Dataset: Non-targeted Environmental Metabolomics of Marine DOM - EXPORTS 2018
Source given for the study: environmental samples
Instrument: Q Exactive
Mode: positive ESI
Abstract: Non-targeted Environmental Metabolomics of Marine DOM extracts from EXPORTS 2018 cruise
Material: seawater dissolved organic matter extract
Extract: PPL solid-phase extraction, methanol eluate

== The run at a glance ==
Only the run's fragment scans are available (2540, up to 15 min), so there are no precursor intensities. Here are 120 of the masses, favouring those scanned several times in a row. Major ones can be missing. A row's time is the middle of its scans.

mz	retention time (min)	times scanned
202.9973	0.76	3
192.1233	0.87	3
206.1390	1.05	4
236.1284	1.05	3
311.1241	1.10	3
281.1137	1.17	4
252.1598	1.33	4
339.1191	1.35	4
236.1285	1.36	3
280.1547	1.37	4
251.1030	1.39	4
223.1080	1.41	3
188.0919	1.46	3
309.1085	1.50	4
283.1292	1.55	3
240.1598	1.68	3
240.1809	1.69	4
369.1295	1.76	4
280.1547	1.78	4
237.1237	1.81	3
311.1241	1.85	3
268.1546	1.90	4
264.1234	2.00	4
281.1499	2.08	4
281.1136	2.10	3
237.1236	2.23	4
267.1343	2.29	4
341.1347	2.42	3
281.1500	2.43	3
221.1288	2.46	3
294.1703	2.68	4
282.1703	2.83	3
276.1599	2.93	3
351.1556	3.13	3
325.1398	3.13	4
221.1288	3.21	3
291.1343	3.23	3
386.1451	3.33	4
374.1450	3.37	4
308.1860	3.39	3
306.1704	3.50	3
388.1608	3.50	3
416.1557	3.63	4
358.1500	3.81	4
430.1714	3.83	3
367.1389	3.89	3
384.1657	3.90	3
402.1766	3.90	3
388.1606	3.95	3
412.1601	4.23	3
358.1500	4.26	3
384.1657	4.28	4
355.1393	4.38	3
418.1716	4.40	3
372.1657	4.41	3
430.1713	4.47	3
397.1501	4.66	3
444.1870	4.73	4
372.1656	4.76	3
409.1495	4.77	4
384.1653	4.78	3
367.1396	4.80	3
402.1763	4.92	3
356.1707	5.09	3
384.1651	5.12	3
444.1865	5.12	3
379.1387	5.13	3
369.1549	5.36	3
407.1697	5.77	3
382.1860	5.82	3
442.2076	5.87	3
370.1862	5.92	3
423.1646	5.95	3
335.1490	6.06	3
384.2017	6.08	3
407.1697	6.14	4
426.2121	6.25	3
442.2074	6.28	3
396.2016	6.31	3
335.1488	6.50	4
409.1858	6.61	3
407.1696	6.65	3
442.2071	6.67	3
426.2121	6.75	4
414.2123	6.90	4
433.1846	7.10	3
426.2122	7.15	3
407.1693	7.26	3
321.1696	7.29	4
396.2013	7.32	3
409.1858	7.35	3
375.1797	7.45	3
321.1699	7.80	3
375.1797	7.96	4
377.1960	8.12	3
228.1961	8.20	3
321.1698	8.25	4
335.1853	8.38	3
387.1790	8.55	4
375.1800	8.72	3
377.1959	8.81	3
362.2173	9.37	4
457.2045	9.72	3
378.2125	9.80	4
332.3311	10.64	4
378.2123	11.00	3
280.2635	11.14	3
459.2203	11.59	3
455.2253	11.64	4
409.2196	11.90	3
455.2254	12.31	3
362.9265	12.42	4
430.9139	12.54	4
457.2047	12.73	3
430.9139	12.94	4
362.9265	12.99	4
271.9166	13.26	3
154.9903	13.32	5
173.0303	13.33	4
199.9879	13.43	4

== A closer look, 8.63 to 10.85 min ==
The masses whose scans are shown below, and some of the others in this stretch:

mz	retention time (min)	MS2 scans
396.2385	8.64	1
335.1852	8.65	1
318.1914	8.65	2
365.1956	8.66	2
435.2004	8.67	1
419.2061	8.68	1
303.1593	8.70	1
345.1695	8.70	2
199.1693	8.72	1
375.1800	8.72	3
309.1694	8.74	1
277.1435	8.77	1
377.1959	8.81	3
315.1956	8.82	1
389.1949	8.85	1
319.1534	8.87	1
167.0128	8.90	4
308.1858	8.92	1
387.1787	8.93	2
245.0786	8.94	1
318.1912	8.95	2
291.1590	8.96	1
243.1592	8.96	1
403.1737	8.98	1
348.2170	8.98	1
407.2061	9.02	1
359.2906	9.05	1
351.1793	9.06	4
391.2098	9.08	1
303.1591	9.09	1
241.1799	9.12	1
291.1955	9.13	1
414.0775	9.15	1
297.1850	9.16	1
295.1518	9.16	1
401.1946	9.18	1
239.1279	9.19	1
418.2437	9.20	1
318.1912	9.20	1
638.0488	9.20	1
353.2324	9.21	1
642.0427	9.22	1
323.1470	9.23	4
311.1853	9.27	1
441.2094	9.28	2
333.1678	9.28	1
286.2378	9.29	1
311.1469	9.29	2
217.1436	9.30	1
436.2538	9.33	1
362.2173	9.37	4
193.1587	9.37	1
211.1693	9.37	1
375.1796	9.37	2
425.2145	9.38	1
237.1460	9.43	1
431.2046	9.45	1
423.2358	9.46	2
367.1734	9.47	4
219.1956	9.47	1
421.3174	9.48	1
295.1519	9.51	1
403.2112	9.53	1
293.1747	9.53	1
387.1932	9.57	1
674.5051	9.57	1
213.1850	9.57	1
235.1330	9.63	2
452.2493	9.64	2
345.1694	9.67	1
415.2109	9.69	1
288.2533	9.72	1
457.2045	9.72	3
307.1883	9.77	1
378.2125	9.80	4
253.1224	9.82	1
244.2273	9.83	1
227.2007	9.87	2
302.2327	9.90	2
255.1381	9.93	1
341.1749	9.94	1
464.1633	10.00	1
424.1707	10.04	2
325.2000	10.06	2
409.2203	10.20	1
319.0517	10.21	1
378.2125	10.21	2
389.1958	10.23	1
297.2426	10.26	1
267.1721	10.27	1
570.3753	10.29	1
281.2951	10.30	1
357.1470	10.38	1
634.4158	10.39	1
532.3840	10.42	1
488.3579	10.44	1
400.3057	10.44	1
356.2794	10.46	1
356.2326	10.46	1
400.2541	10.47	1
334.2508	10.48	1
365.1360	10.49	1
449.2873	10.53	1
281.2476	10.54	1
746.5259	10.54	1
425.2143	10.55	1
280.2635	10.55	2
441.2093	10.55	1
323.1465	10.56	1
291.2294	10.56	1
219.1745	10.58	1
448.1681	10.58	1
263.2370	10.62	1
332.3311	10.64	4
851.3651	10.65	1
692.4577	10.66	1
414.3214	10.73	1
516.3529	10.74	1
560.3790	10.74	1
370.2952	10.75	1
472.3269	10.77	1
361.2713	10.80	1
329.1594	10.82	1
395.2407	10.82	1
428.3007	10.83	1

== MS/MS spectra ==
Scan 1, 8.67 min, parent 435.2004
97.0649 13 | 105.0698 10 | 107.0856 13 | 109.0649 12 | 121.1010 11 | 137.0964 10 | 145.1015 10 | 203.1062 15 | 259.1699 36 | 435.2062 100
Tentative formulas, best first: C23H31O8+, score 0.22. By mass alone: 145.1015 C11H13+, 137.0964 C9H13O+, 121.1010 C9H13+, 109.0649 C7H9O+, 107.0856 C8H11+, 105.0698 C8H9+, 97.0649 C6H9O+.

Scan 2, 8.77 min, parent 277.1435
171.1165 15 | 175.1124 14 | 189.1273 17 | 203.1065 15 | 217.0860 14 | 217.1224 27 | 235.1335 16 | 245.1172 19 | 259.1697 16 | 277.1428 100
The ion is C16H21O4+.
Peak assignments: m/z 171.1165 C13H15+; m/z 175.1124 C12H15O+; m/z 189.1273 C13H17O+ (loss of C3H4O3); m/z 203.1065 C13H15O2+ (loss of C3H6O2); m/z 217.0860 C13H13O3+ (loss of C3H8O); m/z 217.1224 C14H17O2+ (loss of C2H4O2); m/z 235.1335 C14H19O3+ (loss of C2H2O); m/z 245.1172 C15H17O3+ (loss of CH4O); m/z 277.1428 precursor

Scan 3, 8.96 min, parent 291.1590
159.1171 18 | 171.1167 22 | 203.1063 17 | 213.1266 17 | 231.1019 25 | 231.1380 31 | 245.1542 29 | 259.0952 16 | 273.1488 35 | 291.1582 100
The ion is C17H23O4+. Likely class: Prenol lipids.
Peak assignments: m/z 159.1171 C12H15+; m/z 171.1167 C13H15+; m/z 203.1063 C13H15O2+ (loss of C4H8O2); m/z 213.1266 C15H17O+ (loss of C2H6O3); m/z 231.1019 C14H15O3+ (loss of C3H8O); m/z 231.1380 C15H19O2+ (loss of C2H4O2); m/z 245.1542 C16H21O2+ (loss of CH2O2); m/z 273.1488 C17H21O3+ (loss of H2O); m/z 291.1582 precursor

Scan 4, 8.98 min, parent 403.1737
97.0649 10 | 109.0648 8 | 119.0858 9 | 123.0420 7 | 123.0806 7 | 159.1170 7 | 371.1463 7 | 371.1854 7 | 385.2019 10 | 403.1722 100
Ion formula probably C20H28NaO7+. This ion alone may not settle the call.
Peak assignments: m/z 97.0649 C6H9O+; m/z 109.0648 C7H9O+; m/z 119.0858 C9H11+; m/z 123.0420 C5H8NaO2+; m/z 159.1170 C12H15+; m/z 371.1463 C19H24NaO6+ (loss of CH4O); m/z 403.1722 precursor

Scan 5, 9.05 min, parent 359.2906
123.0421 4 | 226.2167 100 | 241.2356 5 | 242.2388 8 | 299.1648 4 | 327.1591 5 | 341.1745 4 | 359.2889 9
Tentative formulas, best first: C19H39N2O4+, score 0.21.

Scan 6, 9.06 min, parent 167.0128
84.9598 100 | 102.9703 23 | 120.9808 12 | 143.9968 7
Likely inorganic or metal-containing ion.

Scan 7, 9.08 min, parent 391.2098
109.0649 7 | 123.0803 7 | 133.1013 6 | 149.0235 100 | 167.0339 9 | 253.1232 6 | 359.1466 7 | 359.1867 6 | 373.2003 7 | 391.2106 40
Likely formula C22H30O6 ([M+H]+, ion C22H31O6+).
Peak assignments: m/z 109.0649 C7H9O+; m/z 133.1013 C10H13+; m/z 149.0235 C8H5O3+; m/z 167.0339 C8H7O4+; m/z 359.1867 C21H27O5+ (loss of CH4O); m/z 373.2003 C22H29O5+ (loss of H2O); m/z 391.2106 precursor

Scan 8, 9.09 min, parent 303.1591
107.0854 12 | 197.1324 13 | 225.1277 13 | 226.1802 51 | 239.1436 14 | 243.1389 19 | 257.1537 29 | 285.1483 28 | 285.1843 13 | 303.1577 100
The ion is C18H23O4+.
Peak assignments: m/z 107.0854 C8H11+; m/z 197.1324 C15H17+; m/z 225.1277 C16H17O+ (loss of C2H6O3); m/z 239.1436 C17H19O+ (loss of CH2O2 + H2O); m/z 243.1389 C16H19O2+ (loss of C2H4O2); m/z 257.1537 C17H21O2+ (loss of CH2O2); m/z 285.1483 C18H21O3+ (loss of H2O); m/z 303.1577 precursor

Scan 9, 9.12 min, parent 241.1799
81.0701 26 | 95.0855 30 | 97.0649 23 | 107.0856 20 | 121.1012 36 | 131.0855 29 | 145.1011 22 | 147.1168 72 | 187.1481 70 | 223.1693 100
A weak lead: FA 14:2;O, C14H24O3, [M+H]+.
Peak assignments: m/z 81.0701 C6H9+; m/z 95.0855 C7H11+; m/z 97.0649 C6H9O+; m/z 107.0856 C8H11+; m/z 121.1012 C9H13+; m/z 131.0855 C10H11+; m/z 145.1011 C11H13+; m/z 147.1168 C11H15+; m/z 187.1481 C14H19+ (loss of 3 H2O); m/z 223.1693 C14H23O2+ (loss of H2O)

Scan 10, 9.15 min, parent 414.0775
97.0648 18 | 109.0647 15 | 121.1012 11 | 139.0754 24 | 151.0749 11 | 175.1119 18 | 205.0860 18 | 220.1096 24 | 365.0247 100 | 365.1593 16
Tentative formulas, best first: C18H21ClNO6S+, score 0.17. By mass alone: 121.1012 C9H13+, 109.0647 C7H9O+, 97.0648 C6H9O+.

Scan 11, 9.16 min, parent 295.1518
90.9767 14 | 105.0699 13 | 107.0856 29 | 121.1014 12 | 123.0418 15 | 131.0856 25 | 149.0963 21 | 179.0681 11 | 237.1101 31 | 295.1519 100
Likely formula C14H24O5 ([M+Na]+, ion C14H24NaO5+). This scan alone may not settle the call.
Peak assignments: m/z 105.0699 C8H9+; m/z 107.0856 C8H11+; m/z 121.1014 C9H13+; m/z 123.0418 C5H8NaO2+; m/z 131.0856 C10H11+; m/z 149.0963 C10H13O+; m/z 179.0681 C8H12NaO3+; m/z 237.1101 C11H18NaO4+ (loss of C3H6O); m/z 295.1519 precursor

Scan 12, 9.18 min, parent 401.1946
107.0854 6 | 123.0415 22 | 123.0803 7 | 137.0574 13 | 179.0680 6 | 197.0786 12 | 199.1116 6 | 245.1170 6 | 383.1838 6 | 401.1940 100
Likely formula C21H30O6 ([M+Na]+, ion C21H30NaO6+).
Peak assignments: m/z 107.0854 C8H11+; m/z 123.0415 C5H8NaO2+; m/z 137.0574 C6H10NaO2+; m/z 179.0680 C8H12NaO3+; m/z 197.0786 C8H14NaO4+; m/z 199.1116 C14H15O+; m/z 245.1170 C15H17O3+; m/z 383.1838 C21H28NaO5+ (loss of H2O); m/z 401.1940 precursor

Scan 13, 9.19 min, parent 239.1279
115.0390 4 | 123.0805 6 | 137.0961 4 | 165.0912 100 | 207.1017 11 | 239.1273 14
Likely formula C13H18O4 ([M+H]+, ion C13H19O4+).
Peak assignments: m/z 115.0390 C5H7O3+; m/z 137.0961 C9H13O+; m/z 165.0912 C10H13O2+ (loss of C3H6O2); m/z 207.1017 C12H15O3+ (loss of CH4O); m/z 239.1273 precursor

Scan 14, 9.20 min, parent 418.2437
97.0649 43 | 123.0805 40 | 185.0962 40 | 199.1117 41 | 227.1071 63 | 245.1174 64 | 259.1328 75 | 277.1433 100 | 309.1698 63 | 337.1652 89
Likely formula C20H32O8 ([M+NH4]+, ion C20H36NO8+).
Peak assignments: m/z 97.0649 C6H9O+; m/z 185.0962 C13H13O+; m/z 199.1117 C14H15O+; m/z 227.1071 C15H15O2+; m/z 309.1698 C17H25O5+; m/z 337.1652 C18H25O6+

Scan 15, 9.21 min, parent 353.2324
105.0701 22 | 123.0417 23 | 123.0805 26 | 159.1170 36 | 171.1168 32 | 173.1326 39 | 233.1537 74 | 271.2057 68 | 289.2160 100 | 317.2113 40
The ion is C20H33O5+.
Peak assignments: m/z 105.0701 C8H9+; m/z 159.1170 C12H15+; m/z 171.1168 C13H15+; m/z 173.1326 C13H17+; m/z 233.1537 C15H21O2+; m/z 271.2057 C19H27O+; m/z 289.2160 C19H29O2+ (loss of CH2O2 + H2O); m/z 317.2113 C20H29O3+ (loss of 2 H2O)

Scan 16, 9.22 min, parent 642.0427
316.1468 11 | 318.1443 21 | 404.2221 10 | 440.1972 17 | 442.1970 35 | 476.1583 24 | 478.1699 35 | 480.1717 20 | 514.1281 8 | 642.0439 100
Unassigned.

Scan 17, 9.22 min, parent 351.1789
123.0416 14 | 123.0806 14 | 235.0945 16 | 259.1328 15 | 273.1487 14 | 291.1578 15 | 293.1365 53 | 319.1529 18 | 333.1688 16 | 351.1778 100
Ion formula probably C17H28NaO6+. This scan alone may not settle the call.
Candidates for C17H28O6 [M+Na]+, with the chance of each: 0.15 Cyclohexane-1,2-dicarboxylic mono carboxyisooctyl ester, CC(CCCOC(=O)C1CCCCC1C(=O)O)CCCC(=O)O; 0.85 none of these
Peak assignments: m/z 123.0416 C5H8NaO2+; m/z 235.0945 C11H16NaO4+; m/z 259.1328 C16H19O3+; m/z 273.1487 C17H21O3+; m/z 291.1578 C15H24NaO4+ (loss of C2H4O2); m/z 293.1365 C14H22NaO5+ (loss of C3H6O); m/z 319.1529 C16H24NaO5+ (loss of CH4O); m/z 351.1778 precursor

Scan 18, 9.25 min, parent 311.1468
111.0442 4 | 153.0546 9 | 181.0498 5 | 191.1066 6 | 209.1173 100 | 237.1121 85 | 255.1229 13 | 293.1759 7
Ion formula probably C14H24NaO6+.
Peak assignments: m/z 111.0442 C6H7O2+; m/z 153.0546 C8H9O3+; m/z 191.1066 C12H15O2+; m/z 209.1173 C12H17O3+; m/z 237.1121 C13H17O4+; m/z 255.1229 C13H19O5+

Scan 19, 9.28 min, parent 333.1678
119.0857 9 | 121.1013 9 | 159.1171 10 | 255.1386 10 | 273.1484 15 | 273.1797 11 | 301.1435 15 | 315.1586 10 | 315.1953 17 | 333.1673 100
Likely formula C17H26O5 ([M+Na]+, ion C17H26NaO5+). This ion alone may not settle the call.
Peak assignments: m/z 119.0857 C9H11+; m/z 121.1013 C9H13+; m/z 159.1171 C12H15+; m/z 255.1386 C17H19O2+; m/z 273.1484 C17H21O3+; m/z 333.1673 precursor

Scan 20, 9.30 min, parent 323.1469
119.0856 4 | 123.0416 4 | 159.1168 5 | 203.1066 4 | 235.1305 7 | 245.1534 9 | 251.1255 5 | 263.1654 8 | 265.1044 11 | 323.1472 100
Ion formula probably C15H24NaO6+.
Peak assignments: m/z 119.0856 C9H11+; m/z 123.0416 C5H8NaO2+; m/z 159.1168 C12H15+; m/z 203.1066 C13H15O2+; m/z 235.1305 C12H20NaO3+ (loss of C3H4O3); m/z 251.1255 C12H20NaO4+ (loss of C3H4O2); m/z 265.1044 C12H18NaO5+ (loss of C3H6O); m/z 323.1472 precursor

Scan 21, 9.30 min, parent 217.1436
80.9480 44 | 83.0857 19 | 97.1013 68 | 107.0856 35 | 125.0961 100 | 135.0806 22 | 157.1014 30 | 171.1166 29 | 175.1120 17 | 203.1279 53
Likely formula C11H20O4 ([M+H]+, ion C11H21O4+).
Candidates for C11H20O4 [M+H]+, with the chance of each: 0.17 Dimethyl azelate, COC(=O)CCCCCCCC(=O)OC; 0.05 10-Methoxy-10-oxodecanoic acid, COC(=O)CCCCCCCCC(=O)O; 0.05 Undecanedioic acid, O=C(O)CCCCCCCCCC(=O)O; 0.73 none of these
Peak assignments: m/z 83.0857 C6H11+; m/z 97.1013 C7H13+; m/z 107.0856 C8H11+; m/z 125.0961 C8H13O+ (loss of C3H8O3); m/z 135.0806 C9H11O+; m/z 203.1279 C10H19O4+ (loss of CH2)

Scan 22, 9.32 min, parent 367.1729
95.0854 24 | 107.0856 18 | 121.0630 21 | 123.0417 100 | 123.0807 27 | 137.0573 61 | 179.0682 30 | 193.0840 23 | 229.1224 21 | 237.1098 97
Tentative formulas, best first: C17H28NaO7+, score 0.26. By mass alone: 107.0856 C8H11+, 95.0854 C7H11+.

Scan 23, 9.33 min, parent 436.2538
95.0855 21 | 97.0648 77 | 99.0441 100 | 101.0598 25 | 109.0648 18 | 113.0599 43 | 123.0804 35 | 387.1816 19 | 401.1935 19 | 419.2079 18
Likely formula C20H34O9 ([M+NH4]+, ion C20H38NO9+).
Peak assignments: m/z 95.0855 C7H11+; m/z 97.0648 C6H9O+; m/z 99.0441 C5H7O2+; m/z 101.0598 C5H9O2+; m/z 109.0648 C7H9O+; m/z 113.0599 C6H9O2+

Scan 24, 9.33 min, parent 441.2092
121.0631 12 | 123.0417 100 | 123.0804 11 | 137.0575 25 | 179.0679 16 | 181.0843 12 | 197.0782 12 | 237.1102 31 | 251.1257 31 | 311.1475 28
Likely formula C20H34O9 ([M+Na]+, ion C20H34NaO9+).
Peak assignments: m/z 121.0631 C6H10NaO+; m/z 123.0417 C5H8NaO2+; m/z 137.0575 C6H10NaO2+; m/z 179.0679 C8H12NaO3+; m/z 181.0843 C8H14NaO3+; m/z 197.0782 C8H14NaO4+; m/z 237.1102 C11H18NaO4+; m/z 251.1257 C12H20NaO4+; m/z 311.1475 C14H24NaO6+

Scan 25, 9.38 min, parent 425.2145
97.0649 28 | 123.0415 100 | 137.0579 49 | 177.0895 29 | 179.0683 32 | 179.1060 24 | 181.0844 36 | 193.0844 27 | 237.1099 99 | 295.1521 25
Ion formula probably C20H34NaO8+.
Peak assignments: m/z 97.0649 C6H9O+; m/z 123.0415 C5H8NaO2+; m/z 137.0579 C6H10NaO2+; m/z 177.0895 C9H14NaO2+; m/z 179.0683 C8H12NaO3+; m/z 179.1060 C11H15O2+; m/z 181.0844 C8H14NaO3+; m/z 193.0844 C9H14NaO3+; m/z 237.1099 C11H18NaO4+; m/z 295.1521 C14H24NaO5+

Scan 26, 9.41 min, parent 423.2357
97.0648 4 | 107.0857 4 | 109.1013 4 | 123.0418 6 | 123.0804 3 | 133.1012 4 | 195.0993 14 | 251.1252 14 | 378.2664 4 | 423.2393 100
Tentative formulas, best first: C21H36NaO7+, score 0.12. By mass alone: 133.1012 C10H13+, 109.1013 C8H13+, 107.0857 C8H11+, 97.0648 C6H9O+.

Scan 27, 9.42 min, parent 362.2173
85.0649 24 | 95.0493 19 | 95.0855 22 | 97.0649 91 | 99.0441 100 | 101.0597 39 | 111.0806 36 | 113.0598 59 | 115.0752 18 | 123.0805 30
Likely formula C17H28O7 ([M+NH4]+, ion C17H32NO7+).
Peak assignments: m/z 85.0649 C5H9O+; m/z 95.0493 C6H7O+; m/z 95.0855 C7H11+; m/z 97.0649 C6H9O+; m/z 99.0441 C5H7O2+; m/z 101.0597 C5H9O2+; m/z 111.0806 C7H11O+; m/z 113.0598 C6H9O2+; m/z 115.0752 C6H11O2+

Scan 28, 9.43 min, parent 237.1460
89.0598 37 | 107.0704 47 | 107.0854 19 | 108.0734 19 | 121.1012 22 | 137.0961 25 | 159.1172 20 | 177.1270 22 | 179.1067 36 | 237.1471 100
Likely formula C12H22O3 ([M+Na]+, ion C12H22NaO3+). This ion alone may not settle the call.
Peak assignments: m/z 107.0704 C4H11O3+; m/z 107.0854 C8H11+; m/z 121.1012 C9H13+; m/z 137.0961 C9H13O+; m/z 159.1172 C12H15+; m/z 177.1270 C12H17O+; m/z 237.1471 precursor

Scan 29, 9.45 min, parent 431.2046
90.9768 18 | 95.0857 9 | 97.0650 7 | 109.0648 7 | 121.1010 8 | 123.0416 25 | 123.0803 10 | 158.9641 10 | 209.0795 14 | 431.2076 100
By mass alone: 121.1010 C9H13+, 109.0648 C7H9O+, 97.0650 C6H9O+, 95.0857 C7H11+.

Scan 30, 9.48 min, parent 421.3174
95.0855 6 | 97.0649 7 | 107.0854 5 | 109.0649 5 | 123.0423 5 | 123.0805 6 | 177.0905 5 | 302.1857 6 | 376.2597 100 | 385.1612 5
Tentative formulas, best first: C23H41N4O3+, score 0.52. Top candidate: [M+H]+ of C23H40N4O3. Under C23H41N4O3+: assigned ions: 376.2597 C21H34N3O3+, 177.0905 C11H13O2+, 109.0649 C7H9O+, 107.0854 C8H11+, 97.0649 C6H9O+, 95.0855 C7H11+. Losses from the precursor: C2H7N to 376.2597.

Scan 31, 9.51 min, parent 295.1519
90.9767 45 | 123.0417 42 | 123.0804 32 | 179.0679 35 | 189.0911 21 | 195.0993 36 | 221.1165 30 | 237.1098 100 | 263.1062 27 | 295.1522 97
Ion formula probably C14H24NaO5+.
Peak assignments: m/z 123.0417 C5H8NaO2+; m/z 179.0679 C8H12NaO3+; m/z 189.0911 C12H13O2+; m/z 195.0993 C9H16NaO3+; m/z 221.1165 C13H17O3+; m/z 237.1098 C11H18NaO4+ (loss of C3H6O); m/z 295.1522 precursor

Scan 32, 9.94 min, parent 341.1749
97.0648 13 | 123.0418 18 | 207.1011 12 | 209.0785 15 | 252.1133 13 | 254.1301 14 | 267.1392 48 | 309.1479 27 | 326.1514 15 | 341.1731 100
Losses from the precursor: CH4O to 309.1479. By mass alone: 97.0648 C6H9O+.

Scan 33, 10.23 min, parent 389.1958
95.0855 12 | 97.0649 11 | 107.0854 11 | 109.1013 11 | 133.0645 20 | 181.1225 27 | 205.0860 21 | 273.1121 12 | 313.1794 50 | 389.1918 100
Tentative formulas, best first: C22H29O6+, score 0.76. Under C22H29O6+: fragment formulas: 313.1794 C20H25O3+, 273.1121 C16H17O4+, 205.0860 C12H13O3+, 181.1225 C11H17O2+, 133.0645 C9H9O+, 109.1013 C8H13+, 107.0854 C8H11+, 97.0649 C6H9O+, 95.0855 C7H11+.

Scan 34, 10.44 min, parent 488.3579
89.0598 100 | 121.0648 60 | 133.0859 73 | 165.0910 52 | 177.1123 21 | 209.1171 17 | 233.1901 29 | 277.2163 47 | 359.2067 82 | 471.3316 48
Likely CC(C)(C)CC(C)(C)c1ccc(OCCOCCOCCOCCOCCOCCO)cc1 (C26H46O7, [M+NH4]+). Likely class: Benzene and substituted derivatives.
Candidates for C26H46O7 [M+NH4]+, with the chance of each: 0.78 CC(C)(C)CC(C)(C)c1ccc(OCCOCCOCCOCCOCCOCCO)cc1; 0.22 none of these
Peak assignments: m/z 121.0648 C8H9O+; m/z 165.0910 C10H13O2+; m/z 209.1171 C12H17O3+; m/z 233.1901 C16H25O+ from *CCOc1ccc(C(C)(C)CC(C)(C)C)cc1; m/z 359.2067 C18H31O7+ from *c1ccc(OCCOCCOCCOCCOCCOCCO)cc1; m/z 471.3316 C26H47O7+ (loss of NH3)

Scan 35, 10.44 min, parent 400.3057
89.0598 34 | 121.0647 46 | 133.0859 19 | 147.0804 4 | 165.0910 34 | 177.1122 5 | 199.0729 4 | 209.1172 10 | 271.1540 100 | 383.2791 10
Likely Triton X-45(n=4), CC(C)(C)CC(C)(C)c1ccc(OCCOCCOCCOCCO)cc1 (C22H38O5, [M+NH4]+). Likely class: Benzene and substituted derivatives.
Candidates for C22H38O5 [M+NH4]+, with the chance of each: 0.79 Triton X-45(n=4), CC(C)(C)CC(C)(C)c1ccc(OCCOCCOCCOCCO)cc1; 0.21 none of these
Peak assignments: m/z 121.0647 C8H9O+; m/z 147.0804 C10H11O+; m/z 165.0910 C10H13O2+; m/z 209.1172 C12H17O3+; m/z 271.1540 C14H23O5+ from *c1ccc(OCCOCCOCCOCCO)cc1; m/z 383.2791 C22H39O5+ (loss of NH3)

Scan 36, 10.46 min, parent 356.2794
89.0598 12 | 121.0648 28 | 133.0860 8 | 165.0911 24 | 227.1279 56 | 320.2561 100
The ion is C20H38NO4+.
Peak assignments: m/z 121.0648 C8H9O+; m/z 165.0911 C10H13O2+; m/z 227.1279 C12H19O4+

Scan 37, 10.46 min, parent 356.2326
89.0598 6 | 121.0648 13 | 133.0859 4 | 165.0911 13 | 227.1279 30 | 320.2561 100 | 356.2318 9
Losses from the precursor: HCl to 320.2561. By mass alone: 121.0648 C8H9O+, 89.0598 C4H9O2+.

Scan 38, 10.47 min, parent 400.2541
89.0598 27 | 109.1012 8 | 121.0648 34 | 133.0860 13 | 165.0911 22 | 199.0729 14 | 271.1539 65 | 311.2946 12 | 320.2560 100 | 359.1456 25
The ion is C18H40O7P+. The selected precursor is its M+1 isotope peak.

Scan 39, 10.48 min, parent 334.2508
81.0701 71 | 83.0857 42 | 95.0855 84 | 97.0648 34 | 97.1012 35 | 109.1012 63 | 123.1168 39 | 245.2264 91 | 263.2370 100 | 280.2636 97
By mass alone: 123.1168 C9H15+, 109.1012 C8H13+, 97.1012 C7H13+, 97.0648 C6H9O+, 95.0855 C7H11+, 83.0857 C6H11+, 81.0701 C6H9+.

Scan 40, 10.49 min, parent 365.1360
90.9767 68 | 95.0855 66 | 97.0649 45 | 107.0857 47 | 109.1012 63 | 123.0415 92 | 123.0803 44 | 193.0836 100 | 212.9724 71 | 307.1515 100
By mass alone: 109.1012 C8H13+, 107.0857 C8H11+, 97.0649 C6H9O+, 95.0855 C7H11+.

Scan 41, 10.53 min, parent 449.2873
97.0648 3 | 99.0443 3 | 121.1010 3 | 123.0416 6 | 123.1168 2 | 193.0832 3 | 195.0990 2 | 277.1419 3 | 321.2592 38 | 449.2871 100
Ion formula probably C24H42NaO6+. This ion alone may not settle the call.

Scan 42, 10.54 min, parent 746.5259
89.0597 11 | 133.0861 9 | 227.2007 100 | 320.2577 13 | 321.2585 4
Tentatively CCCCCCCCCCCC(=O)OCCOCCOCCOCCOCCOCCOCCOCCOCCOCCOCCOCCO or a related isomer (C36H72O14, [M+NH4]+). Likely class: Fatty Acyls.
Peak assignments: m/z 89.0597 C4H9O2+; m/z 133.0861 C6H13O3+; m/z 227.2007 C14H27O2+; m/z 320.2577 C20H34NO2+

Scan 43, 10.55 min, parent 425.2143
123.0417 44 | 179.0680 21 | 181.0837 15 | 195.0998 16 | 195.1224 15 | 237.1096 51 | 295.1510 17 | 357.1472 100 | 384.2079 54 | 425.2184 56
No annotation.

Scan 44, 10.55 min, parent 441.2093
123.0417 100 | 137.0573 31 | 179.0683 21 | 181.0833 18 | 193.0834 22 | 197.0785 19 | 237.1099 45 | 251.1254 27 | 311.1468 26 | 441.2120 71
Likely formula C20H34O9 ([M+Na]+, ion C20H34NaO9+).
Peak assignments: m/z 123.0417 C5H8NaO2+; m/z 137.0573 C6H10NaO2+; m/z 179.0683 C8H12NaO3+; m/z 181.0833 C8H14NaO3+; m/z 193.0834 C9H14NaO3+; m/z 197.0785 C8H14NaO4+; m/z 237.1099 C11H18NaO4+; m/z 251.1254 C12H20NaO4+; m/z 311.1468 C14H24NaO6+; m/z 441.2120 precursor

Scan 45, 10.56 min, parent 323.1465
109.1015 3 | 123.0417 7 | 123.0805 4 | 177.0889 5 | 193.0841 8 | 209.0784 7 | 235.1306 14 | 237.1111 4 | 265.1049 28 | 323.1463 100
Likely formula C15H24O6 ([M+Na]+, ion C15H24NaO6+).
Peak assignments: m/z 109.1015 C8H13+; m/z 123.0417 C5H8NaO2+; m/z 177.0889 C9H14NaO2+; m/z 193.0841 C9H14NaO3+; m/z 209.0784 C9H14NaO4+; m/z 235.1306 C12H20NaO3+ (loss of C3H4O3); m/z 265.1049 C12H18NaO5+ (loss of C3H6O); m/z 323.1463 precursor

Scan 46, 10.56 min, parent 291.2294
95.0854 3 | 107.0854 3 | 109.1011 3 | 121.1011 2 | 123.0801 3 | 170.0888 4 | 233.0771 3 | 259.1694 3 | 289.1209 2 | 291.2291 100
The ion is C17H32NaO2+. This ion alone may not settle the call.

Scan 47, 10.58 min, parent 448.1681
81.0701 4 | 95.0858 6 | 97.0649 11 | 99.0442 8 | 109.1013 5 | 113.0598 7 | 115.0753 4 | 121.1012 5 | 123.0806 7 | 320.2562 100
By mass alone: 121.1012 C9H13+, 113.0598 C6H9O2+, 99.0442 C5H7O2+, 97.0649 C6H9O+, 95.0858 C7H11+.

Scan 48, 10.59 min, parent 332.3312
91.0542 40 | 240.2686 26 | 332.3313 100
Benzyl-dimethyl-tetradecylammonium, CCCCCCCCCCCCCC[N+](C)(C)Cc1ccccc1 or a close isomer (C23H42N, [M]+). Likely class: Benzene and substituted derivatives.
Peak assignments: m/z 91.0542 C7H7+; m/z 240.2686 C16H34N+ (loss of C7H8); m/z 332.3313 precursor

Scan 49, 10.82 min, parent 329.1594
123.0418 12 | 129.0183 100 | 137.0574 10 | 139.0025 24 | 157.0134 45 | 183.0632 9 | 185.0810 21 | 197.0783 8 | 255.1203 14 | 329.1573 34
Ion formula probably C16H25O7+.
Peak assignments: m/z 129.0183 C5H5O4+; m/z 157.0134 C6H5O5+; m/z 185.0810 C9H13O4+; m/z 329.1573 precursor

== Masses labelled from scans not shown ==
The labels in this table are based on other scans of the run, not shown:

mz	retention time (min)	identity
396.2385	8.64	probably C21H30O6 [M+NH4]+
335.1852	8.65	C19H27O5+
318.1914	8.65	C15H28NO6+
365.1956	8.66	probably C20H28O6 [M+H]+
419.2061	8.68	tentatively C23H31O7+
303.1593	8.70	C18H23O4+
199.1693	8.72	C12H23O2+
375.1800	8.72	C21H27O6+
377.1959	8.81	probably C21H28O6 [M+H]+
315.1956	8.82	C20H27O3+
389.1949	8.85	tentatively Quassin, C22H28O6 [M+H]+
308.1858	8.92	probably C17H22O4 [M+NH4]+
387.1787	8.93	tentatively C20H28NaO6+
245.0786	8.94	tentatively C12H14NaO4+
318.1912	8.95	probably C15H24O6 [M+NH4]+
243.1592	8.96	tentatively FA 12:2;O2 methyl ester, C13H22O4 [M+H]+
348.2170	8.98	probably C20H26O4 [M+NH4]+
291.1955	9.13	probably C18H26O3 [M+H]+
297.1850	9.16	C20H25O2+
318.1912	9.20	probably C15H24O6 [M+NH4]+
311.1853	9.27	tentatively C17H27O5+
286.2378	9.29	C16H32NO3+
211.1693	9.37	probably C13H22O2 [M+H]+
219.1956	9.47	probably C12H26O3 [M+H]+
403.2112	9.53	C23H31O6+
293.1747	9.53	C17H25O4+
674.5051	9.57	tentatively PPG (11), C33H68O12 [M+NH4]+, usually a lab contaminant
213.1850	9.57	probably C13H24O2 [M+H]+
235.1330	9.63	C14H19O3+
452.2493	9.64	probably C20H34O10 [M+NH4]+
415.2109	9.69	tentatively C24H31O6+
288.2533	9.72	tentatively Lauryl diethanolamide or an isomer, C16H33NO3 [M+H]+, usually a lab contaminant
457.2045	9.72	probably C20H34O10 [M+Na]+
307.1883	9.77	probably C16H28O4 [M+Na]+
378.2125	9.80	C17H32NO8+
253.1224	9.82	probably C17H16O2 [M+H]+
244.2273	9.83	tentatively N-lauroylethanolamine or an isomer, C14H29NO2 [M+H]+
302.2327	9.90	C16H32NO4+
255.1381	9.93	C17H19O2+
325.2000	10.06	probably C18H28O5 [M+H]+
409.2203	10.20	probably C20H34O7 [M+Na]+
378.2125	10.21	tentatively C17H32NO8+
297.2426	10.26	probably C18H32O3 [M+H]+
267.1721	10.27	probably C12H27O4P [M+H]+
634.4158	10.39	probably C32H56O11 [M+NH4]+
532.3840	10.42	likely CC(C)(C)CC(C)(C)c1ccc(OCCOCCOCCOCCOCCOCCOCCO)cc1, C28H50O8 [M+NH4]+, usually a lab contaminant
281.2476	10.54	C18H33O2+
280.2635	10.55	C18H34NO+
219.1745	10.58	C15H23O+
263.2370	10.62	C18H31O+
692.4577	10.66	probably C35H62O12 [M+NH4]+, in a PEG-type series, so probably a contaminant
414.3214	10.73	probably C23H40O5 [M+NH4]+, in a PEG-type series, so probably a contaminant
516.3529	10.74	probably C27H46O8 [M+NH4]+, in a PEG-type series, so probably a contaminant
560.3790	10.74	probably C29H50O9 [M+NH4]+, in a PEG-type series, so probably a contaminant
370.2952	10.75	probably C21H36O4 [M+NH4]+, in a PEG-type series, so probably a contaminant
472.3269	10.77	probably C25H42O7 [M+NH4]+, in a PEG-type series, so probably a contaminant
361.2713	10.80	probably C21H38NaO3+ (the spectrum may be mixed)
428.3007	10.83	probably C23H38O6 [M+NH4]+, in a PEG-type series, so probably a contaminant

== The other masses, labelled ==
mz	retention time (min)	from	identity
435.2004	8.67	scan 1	not assigned
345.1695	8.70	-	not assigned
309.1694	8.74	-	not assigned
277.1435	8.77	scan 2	C16H21O4+
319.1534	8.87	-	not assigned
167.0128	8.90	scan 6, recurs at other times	probably an inorganic or metal-containing ion (perhaps background, or a peak's tail)
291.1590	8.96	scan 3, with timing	probably [M+H]+ of the molecule that gives 308.1858 (C17H22O4)
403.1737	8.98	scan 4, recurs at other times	tentatively C20H28NaO7+ (perhaps background, or a peak's tail)
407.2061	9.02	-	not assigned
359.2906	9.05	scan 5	not assigned
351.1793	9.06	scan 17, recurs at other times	tentatively C17H28NaO6+ (perhaps background, or a peak's tail)
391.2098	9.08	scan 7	probably C22H30O6 [M+H]+
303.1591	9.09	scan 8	C18H23O4+
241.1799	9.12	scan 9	tentatively FA 14:2;O, C14H24O3 [M+H]+
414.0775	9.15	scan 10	not assigned
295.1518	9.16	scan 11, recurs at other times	probably C14H24O5 [M+Na]+ (perhaps background, or a peak's tail)
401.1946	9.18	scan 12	probably C21H30O6 [M+Na]+
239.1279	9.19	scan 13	probably C13H18O4 [M+H]+
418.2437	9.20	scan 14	probably C20H32O8 [M+NH4]+
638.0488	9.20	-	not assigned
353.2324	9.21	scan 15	C20H33O5+
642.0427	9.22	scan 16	not assigned
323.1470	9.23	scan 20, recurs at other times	tentatively C15H24NaO6+ (perhaps background, or a peak's tail)
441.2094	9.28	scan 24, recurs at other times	probably C20H34O9 [M+Na]+ (perhaps background, or a peak's tail)
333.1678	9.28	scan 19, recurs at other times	probably C17H26O5 [M+Na]+ (perhaps background, or a peak's tail)
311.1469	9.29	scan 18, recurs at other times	tentatively C14H24NaO6+ (perhaps background, or a peak's tail)
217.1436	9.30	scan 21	probably C11H20O4 [M+H]+
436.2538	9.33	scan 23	probably C20H34O9 [M+NH4]+
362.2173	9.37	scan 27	probably C17H28O7 [M+NH4]+
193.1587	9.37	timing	probably [M+H-H2O]+ of the molecule that gives 211.1693 (C13H22O2)
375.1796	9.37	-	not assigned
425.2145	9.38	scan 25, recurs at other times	tentatively C20H34NaO8+ (perhaps background, or a peak's tail)
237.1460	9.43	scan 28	probably C12H22O3 [M+Na]+
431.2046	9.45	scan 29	not assigned
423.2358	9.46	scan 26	not assigned
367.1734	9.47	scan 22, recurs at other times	not assigned (perhaps background, or a peak's tail)
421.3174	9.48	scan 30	not assigned
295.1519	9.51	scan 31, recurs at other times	tentatively C14H24NaO5+ (perhaps background, or a peak's tail)
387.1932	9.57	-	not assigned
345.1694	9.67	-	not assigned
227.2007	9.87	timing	probably [M+H-NH3]+ of the molecule that gives 244.2273 (tentatively N-lauroylethanolamine or an isomer)
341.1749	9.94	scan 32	not assigned
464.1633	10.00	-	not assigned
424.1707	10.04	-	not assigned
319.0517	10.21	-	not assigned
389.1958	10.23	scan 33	not assigned
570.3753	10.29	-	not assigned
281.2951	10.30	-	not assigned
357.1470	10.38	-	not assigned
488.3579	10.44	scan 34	likely CC(C)(C)CC(C)(C)c1ccc(OCCOCCOCCOCCOCCOCCO)cc1, C26H46O7 [M+NH4]+, usually a lab contaminant
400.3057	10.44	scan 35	likely Triton X-45(n=4), C22H38O5 [M+NH4]+, usually a lab contaminant
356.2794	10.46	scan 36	C20H38NO4+, in a PEG-type series, so probably a contaminant
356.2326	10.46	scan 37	not assigned
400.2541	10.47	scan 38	perhaps an isotope peak of C18H40O7P+
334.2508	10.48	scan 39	not assigned
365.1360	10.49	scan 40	not assigned
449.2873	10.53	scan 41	tentatively C24H42NaO6+
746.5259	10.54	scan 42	tentatively CCCCCCCCCCCC(=O)OCCOCCOCCOCCOCCOCCOCCOCCOCCOCCOCCOCCO or an isomer, C36H72O14 [M+NH4]+, usually a lab contaminant
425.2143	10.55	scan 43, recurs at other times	not assigned (perhaps background, or a peak's tail)
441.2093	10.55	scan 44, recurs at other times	probably C20H34O9 [M+Na]+ (perhaps background, or a peak's tail)
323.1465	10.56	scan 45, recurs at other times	probably C15H24O6 [M+Na]+ (perhaps background, or a peak's tail)
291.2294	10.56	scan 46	probably C17H32NaO2+
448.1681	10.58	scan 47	not assigned
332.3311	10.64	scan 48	Benzyl-dimethyl-tetradecylammonium or an isomer, C23H42N [M]+, usually a lab contaminant
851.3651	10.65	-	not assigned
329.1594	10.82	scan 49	tentatively C16H25O7+
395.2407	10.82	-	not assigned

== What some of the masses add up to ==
- At 8.92 min, 2 masses probably come from one molecule, C17H22O4: 308.1858 [M+NH4]+ and 291.1590 [M+H]+.
- At 9.37 min, 2 masses probably come from one molecule, C13H22O2: 211.1693 [M+H]+ and 193.1587 [M+H-H2O]+.
- At 9.83 min, 2 masses probably come from one molecule, tentatively N-lauroylethanolamine or an isomer (C14H29NO2): 244.2273 [M+H]+ and 227.2007 [M+H-NH3]+.